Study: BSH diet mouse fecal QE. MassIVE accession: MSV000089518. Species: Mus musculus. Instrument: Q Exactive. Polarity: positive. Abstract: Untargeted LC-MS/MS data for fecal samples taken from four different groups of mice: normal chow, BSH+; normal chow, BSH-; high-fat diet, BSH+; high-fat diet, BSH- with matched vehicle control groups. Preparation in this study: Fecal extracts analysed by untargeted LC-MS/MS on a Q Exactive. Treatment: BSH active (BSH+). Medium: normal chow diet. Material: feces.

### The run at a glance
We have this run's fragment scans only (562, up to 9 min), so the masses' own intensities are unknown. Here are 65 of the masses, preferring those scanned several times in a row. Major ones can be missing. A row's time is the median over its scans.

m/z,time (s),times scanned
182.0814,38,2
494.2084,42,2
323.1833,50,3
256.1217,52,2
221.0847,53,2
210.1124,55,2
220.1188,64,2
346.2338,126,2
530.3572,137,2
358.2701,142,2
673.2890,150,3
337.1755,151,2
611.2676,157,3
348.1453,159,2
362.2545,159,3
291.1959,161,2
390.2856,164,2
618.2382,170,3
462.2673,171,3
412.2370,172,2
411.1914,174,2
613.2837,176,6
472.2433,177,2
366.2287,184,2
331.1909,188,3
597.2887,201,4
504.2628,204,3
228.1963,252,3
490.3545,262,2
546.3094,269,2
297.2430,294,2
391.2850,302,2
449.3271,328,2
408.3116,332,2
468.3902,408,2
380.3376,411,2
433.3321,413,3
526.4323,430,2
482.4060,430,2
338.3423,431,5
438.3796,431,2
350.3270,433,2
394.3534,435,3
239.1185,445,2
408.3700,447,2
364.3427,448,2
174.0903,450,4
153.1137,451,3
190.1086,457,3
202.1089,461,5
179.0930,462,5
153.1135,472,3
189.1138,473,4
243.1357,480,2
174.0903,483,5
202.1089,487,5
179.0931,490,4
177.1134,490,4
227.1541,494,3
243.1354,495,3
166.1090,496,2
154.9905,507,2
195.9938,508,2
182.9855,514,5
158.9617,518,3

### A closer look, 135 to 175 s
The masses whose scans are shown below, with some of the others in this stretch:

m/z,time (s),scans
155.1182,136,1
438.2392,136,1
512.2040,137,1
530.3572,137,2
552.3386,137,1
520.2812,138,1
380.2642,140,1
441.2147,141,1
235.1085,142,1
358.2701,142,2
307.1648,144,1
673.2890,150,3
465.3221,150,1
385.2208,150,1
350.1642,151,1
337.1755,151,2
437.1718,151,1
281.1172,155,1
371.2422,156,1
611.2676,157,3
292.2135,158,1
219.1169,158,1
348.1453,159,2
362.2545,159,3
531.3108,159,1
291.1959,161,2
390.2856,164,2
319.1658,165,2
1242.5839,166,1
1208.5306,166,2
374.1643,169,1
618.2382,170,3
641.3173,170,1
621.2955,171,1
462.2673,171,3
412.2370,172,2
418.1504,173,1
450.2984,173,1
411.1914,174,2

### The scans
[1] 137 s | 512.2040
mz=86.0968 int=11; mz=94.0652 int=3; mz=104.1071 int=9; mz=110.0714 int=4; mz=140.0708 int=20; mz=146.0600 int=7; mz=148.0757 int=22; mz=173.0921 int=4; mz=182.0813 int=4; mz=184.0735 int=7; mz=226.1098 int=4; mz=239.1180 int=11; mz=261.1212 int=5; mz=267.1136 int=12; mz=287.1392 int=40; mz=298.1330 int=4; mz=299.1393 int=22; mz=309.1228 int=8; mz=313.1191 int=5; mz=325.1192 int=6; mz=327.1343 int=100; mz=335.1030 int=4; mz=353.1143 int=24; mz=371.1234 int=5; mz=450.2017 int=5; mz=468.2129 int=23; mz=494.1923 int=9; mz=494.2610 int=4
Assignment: Ion formula probably C26H30N3O8+. (p = 0.75).
Annotated peaks: 86.0968 = C5H12N+ | 104.1071 = C5H14NO+ | 110.0714 = C5H8N3+ | 140.0708 = C7H10NO2+ | 146.0600 = C9H8NO+ | 148.0757 = C9H10NO+ | 239.1180 = C15H15N2O+ | 267.1136 = C16H15N2O2+ | 287.1392 = C16H19N2O3+ | 299.1393 = C17H19N2O3+ | 309.1228 = C18H17N2O3+ | 313.1191 = C17H17N2O4+ | 325.1192 = C18H17N2O4+ | 327.1343 = C18H19N2O4+ | 353.1143 = C19H17N2O5+ | 371.1234 = C19H19N2O6+ | 450.2017 = C25H28N3O5+ | 468.2129 = C25H30N3O6+ | 494.1923 = C26H28N3O7+

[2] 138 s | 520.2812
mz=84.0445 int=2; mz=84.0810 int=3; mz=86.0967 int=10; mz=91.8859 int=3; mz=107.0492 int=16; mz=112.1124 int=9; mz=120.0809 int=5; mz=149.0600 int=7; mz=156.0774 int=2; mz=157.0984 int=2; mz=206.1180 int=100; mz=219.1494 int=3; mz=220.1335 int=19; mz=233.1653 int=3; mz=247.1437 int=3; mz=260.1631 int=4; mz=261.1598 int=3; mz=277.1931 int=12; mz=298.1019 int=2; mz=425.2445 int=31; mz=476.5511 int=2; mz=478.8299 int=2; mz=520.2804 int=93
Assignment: Low-mass fragments fit 120.0809 C8H10N+, 112.1124 C7H14N+, 107.0492 C7H7O+, 86.0967 C5H12N+. Tentative formulas, best first: C30H38N3O5+ 0.40. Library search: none.

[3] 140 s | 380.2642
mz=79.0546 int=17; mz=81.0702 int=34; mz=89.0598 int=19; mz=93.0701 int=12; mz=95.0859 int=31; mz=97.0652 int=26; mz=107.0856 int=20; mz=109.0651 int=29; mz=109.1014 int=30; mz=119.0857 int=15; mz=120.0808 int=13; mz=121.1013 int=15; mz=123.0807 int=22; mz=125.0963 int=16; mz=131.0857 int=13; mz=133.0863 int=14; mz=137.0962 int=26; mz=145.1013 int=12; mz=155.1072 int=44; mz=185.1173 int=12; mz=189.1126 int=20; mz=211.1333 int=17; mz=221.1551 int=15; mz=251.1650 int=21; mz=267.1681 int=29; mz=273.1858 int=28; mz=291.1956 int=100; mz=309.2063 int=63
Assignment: Ion formula probably C18H38NO7+. (p = 0.78).
Annotated peaks: 79.0546 = C6H7+ | 81.0702 = C6H9+ | 89.0598 = C4H9O2+ | 93.0701 = C7H9+ | 95.0859 = C7H11+ | 97.0652 = C6H9O+ | 107.0856 = C8H11+ | 109.0651 = C7H9O+ | 109.1014 = C8H13+ | 119.0857 = C9H11+ | 121.1013 = C9H13+ | 123.0807 = C8H11O+ | 125.0963 = C8H13O+ | 131.0857 = C10H11+ | 133.0863 = C6H13O3+ | 137.0962 = C9H13O+ | 145.1013 = C11H13+ | 155.1072 = C9H15O2+ | 185.1173 = C10H17O3+ | 189.1126 = C9H17O4+ | 251.1650 = C15H23O3+ | 291.1956 = C18H27O3+ | 309.2063 = C18H29O4+

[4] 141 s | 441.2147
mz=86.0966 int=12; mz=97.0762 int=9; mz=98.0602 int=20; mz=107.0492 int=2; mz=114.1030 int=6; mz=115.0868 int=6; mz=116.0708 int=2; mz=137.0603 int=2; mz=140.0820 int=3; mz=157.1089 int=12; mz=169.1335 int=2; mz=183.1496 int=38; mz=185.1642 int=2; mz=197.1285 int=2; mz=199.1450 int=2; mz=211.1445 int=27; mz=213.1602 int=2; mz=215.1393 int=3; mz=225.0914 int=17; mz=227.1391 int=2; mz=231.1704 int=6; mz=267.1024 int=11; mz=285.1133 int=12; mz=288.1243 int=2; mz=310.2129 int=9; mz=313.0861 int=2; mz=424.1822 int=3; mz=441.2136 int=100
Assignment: Low-mass fragments fit 169.1335 C9H17N2O+, 157.1089 C6H13N4O+, 140.0820 C6H10N3O+, 137.0603 C8H9O2+, 116.0708 C5H10NO2+, 115.0868 C5H11N2O+, 114.1030 C5H12N3+, 107.0492 C7H7O+, 98.0602 C5H8NO+, 97.0762 C5H9N2+, 86.0966 C5H12N+. Possible markers: 86.0966 (leucine or isoleucine immonium). Tentative formulas, best first: C23H29N4O5+ 0.18. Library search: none.

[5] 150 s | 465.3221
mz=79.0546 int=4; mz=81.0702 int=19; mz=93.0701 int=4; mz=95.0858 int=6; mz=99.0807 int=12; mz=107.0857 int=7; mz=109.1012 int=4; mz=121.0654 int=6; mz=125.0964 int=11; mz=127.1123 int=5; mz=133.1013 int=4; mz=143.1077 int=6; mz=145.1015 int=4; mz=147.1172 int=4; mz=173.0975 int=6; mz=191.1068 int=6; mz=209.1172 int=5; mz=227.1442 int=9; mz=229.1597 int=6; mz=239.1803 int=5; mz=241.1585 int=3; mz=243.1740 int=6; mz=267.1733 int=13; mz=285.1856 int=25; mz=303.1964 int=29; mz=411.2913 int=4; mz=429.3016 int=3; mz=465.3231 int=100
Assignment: Likely formula C27H44O6 ([M+H]+, ion C27H45O6+). (p = 0.80).
Annotated peaks: 79.0546 = C6H7+ | 81.0702 = C6H9+ | 93.0701 = C7H9+ | 95.0858 = C7H11+ | 99.0807 = C6H11O+ | 107.0857 = C8H11+ | 109.1012 = C8H13+ | 121.0654 = C8H9O+ | 125.0964 = C8H13O+ | 127.1123 = C8H15O+ | 133.1013 = C10H13+ | 143.1077 = C8H15O2+ | 145.1015 = C11H13+ | 147.1172 = C11H15+ | 191.1068 = C12H15O2+ | 209.1172 = C12H17O3+ | 227.1442 = C16H19O+ | 229.1597 = C16H21O+ | 239.1803 = C18H23+ | 241.1585 = C17H21O+ | 243.1740 = C17H23O+ | 303.1964 = C19H27O3+ | 411.2913 = C27H39O3+ | 429.3016 = C27H41O4+ | 465.3231 = C27H45O6+ precursor
Chance of each structure for C27H44O6 [M+H]+: CC(C)(O)CCC(O)C(C)(O)C1CCC2C3=CC(=O)C4CC(O)C(O)CC4(C)C3CCC21C (14%) | Ecdysone, CC(C(O)CCC(C)(C)O)C1CCC2(O)C3=CC(=O)C4CC(O)C(O)CC4(C)C3CCC12C (5%) | 2-Deoxy-20-hydroxyecdysone, CC(C)(O)CCC(O)C(C)(O)C1CCC2(O)C3=CC(=O)C4CC(O)CCC4(C)C3CCC12C (3%) | not listed (78%)

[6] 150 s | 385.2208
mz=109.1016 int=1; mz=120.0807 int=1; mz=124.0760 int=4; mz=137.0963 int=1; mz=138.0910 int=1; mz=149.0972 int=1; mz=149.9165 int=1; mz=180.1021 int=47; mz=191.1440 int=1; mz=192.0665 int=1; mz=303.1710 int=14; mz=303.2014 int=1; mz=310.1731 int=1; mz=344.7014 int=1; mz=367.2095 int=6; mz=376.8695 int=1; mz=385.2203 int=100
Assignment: Precursor loses H2O to 367.2095. Low-mass fragments fit 124.0760 C7H10NO+. Formula: undetermined. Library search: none.

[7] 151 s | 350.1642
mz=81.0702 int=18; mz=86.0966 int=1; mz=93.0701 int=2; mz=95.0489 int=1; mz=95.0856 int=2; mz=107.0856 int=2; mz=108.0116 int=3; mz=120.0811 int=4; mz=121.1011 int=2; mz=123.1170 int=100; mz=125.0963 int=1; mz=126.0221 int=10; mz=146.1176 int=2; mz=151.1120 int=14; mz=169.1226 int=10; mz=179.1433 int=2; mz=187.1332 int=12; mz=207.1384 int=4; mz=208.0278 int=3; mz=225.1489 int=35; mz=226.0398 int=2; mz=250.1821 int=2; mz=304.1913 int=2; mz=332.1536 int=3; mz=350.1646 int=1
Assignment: Tentative formulas, best first: C15H28NO6S+ 0.88. Top candidate: [M+H]+ of C15H27NO6S. Under C15H28NO6S+: assigned ions: 225.1489 C13H21O3+, 207.1384 C13H19O2+, 187.1332 C10H19O3+, 169.1226 C10H17O2+, 151.1120 C10H15O+, 126.0221 C2H8NO3S+, 123.1170 C9H15+, 81.0702 C6H9+. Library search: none.

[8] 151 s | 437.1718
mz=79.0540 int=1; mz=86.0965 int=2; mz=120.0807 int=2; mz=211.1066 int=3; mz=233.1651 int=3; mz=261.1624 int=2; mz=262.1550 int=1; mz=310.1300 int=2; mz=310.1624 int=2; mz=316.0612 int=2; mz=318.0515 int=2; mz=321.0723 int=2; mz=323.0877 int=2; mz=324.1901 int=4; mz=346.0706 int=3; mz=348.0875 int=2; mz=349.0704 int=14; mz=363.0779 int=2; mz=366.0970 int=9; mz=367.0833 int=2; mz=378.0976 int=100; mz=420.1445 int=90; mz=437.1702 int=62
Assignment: Precursor loses NH3 to 420.1445, C3H9N to 378.0976. Tentative formulas, best first: C16H29N4O8S+ 0.09. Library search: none.

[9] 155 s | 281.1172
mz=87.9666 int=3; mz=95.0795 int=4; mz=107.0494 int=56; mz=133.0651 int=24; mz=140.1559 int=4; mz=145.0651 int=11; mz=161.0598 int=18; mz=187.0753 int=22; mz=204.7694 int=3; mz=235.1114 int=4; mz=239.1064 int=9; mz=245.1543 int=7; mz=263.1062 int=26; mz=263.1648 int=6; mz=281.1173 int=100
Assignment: Ion formula C18H17O3+; adduct and structure open. (p = 1.00).
Annotated peaks: 107.0494 = C7H7O+ | 133.0651 = C9H9O+ | 145.0651 = C10H9O+ | 161.0598 = C10H9O2+ | 187.0753 = C12H11O2+ | 235.1114 = C17H15O+ | 239.1064 = C16H15O2+ | 263.1062 = C18H15O2+ | 281.1173 = C18H17O3+ precursor
Chance of each structure: Enterolactone, O=C1OCC(Cc2cccc(O)c2)C1Cc1cccc(O)c1 as [M+H-H2O]+ (24%) | O=CC(=Cc1ccc(O)cc1)CC=Cc1ccc(O)cc1 as [M+H]+ (9%) | not listed (67%)

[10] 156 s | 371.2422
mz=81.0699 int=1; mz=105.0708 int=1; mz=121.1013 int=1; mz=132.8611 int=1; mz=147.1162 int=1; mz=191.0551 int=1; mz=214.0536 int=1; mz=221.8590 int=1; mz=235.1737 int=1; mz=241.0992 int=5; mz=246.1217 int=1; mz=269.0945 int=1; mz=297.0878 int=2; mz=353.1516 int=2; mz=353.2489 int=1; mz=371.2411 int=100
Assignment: Ion formula probably C18H36NaO6+. Another ion of the same compound would help confirm this.

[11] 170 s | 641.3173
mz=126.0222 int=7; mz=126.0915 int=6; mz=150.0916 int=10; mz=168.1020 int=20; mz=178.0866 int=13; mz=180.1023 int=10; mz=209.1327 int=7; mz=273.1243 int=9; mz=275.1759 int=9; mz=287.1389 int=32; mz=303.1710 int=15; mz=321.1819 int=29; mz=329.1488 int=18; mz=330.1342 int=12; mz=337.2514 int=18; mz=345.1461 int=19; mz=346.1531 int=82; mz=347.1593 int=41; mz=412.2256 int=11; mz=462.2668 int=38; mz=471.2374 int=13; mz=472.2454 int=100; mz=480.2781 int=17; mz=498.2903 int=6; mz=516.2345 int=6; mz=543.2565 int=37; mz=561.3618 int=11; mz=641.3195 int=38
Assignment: Precursor loses SO3 to 561.3618. Low-mass fragments fit 150.0916 C9H12NO+, 126.0915 C7H12NO+. Formula: undetermined. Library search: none.

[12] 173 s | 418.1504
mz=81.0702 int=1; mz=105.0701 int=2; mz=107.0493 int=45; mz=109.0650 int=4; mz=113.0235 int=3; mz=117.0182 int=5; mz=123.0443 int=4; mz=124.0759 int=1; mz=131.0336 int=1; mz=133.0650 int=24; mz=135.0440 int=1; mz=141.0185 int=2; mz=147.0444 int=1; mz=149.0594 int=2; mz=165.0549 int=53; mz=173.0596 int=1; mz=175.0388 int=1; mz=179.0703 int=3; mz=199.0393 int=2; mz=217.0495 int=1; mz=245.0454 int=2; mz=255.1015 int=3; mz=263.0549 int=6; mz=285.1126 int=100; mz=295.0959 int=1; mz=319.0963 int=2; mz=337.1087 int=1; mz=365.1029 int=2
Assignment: Tentative formulas, best first: C21H24NO8+ 0.89. Under C21H24NO8+: fragment formulas: 285.1126 C17H17O4+, 263.0549 C13H11O6+, 165.0549 C9H9O3+, 133.0650 C9H9O+, 117.0182 C4H5O4+, 107.0493 C7H7O+. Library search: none.

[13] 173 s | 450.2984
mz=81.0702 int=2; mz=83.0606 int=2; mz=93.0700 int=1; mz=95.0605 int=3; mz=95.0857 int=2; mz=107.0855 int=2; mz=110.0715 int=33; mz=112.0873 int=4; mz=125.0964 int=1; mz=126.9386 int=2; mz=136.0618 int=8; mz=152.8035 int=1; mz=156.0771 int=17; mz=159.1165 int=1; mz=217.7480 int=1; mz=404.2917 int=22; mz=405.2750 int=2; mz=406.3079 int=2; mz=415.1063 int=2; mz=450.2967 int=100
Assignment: Likely formula C24H39N3O5 ([M+H]+, ion C24H40N3O5+). (p = 0.75). Class: Carboxylic acids and derivatives.
Annotated peaks: 81.0702 = C6H9+ | 83.0606 = C4H7N2+ | 93.0700 = C7H9+ | 95.0605 = C5H7N2+ | 95.0857 = C7H11+ | 107.0855 = C8H11+ | 110.0715 = C5H8N3+ | 112.0873 = C5H10N3+ | 125.0964 = C8H13O+ | 156.0771 = C6H10N3O2+ | 159.1165 = C12H15+ | 404.2917 = C23H38N3O3+ | 405.2750 = C23H37N2O4+ | 406.3079 = C23H40N3O3+ | 450.2967 = C24H40N3O5+ precursor

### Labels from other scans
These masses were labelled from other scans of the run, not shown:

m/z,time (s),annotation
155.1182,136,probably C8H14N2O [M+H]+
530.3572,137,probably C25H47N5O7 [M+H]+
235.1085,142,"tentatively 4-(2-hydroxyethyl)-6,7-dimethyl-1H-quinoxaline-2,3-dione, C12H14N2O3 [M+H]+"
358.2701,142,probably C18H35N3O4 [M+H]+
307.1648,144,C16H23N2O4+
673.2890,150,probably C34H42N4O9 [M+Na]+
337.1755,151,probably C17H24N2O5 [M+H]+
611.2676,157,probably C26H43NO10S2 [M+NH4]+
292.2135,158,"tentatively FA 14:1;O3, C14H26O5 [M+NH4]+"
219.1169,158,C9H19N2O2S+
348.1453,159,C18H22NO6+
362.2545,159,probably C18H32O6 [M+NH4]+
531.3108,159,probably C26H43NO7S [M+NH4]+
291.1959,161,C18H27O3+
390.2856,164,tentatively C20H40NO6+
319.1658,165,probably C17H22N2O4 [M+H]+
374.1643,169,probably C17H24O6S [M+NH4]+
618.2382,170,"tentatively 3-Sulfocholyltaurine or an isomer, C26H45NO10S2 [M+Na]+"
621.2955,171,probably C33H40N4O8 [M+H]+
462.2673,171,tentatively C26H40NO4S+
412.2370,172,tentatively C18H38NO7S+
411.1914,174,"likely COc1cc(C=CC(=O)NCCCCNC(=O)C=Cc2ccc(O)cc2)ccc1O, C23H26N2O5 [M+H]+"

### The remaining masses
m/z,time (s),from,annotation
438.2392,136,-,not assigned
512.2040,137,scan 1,tentatively C26H30N3O8+
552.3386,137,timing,probably [M+Na]+ of the molecule that gives 530.3572 (C25H47N5O7)
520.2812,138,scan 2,not assigned
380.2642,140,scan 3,tentatively C18H38NO7+
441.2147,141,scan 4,not assigned
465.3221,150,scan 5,probably C27H44O6 [M+H]+
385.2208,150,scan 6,not assigned
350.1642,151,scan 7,not assigned
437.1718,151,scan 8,not assigned
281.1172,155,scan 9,C18H17O3+
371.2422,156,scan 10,tentatively C18H36NaO6+
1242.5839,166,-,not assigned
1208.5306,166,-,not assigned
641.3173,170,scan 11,not assigned
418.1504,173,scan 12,not assigned
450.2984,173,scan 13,probably C24H39N3O5 [M+H]+

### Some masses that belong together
- At 137 s, 2 masses probably come from one molecule, C25H47N5O7: 530.3572 [M+H]+ and 552.3386 [M+Na]+.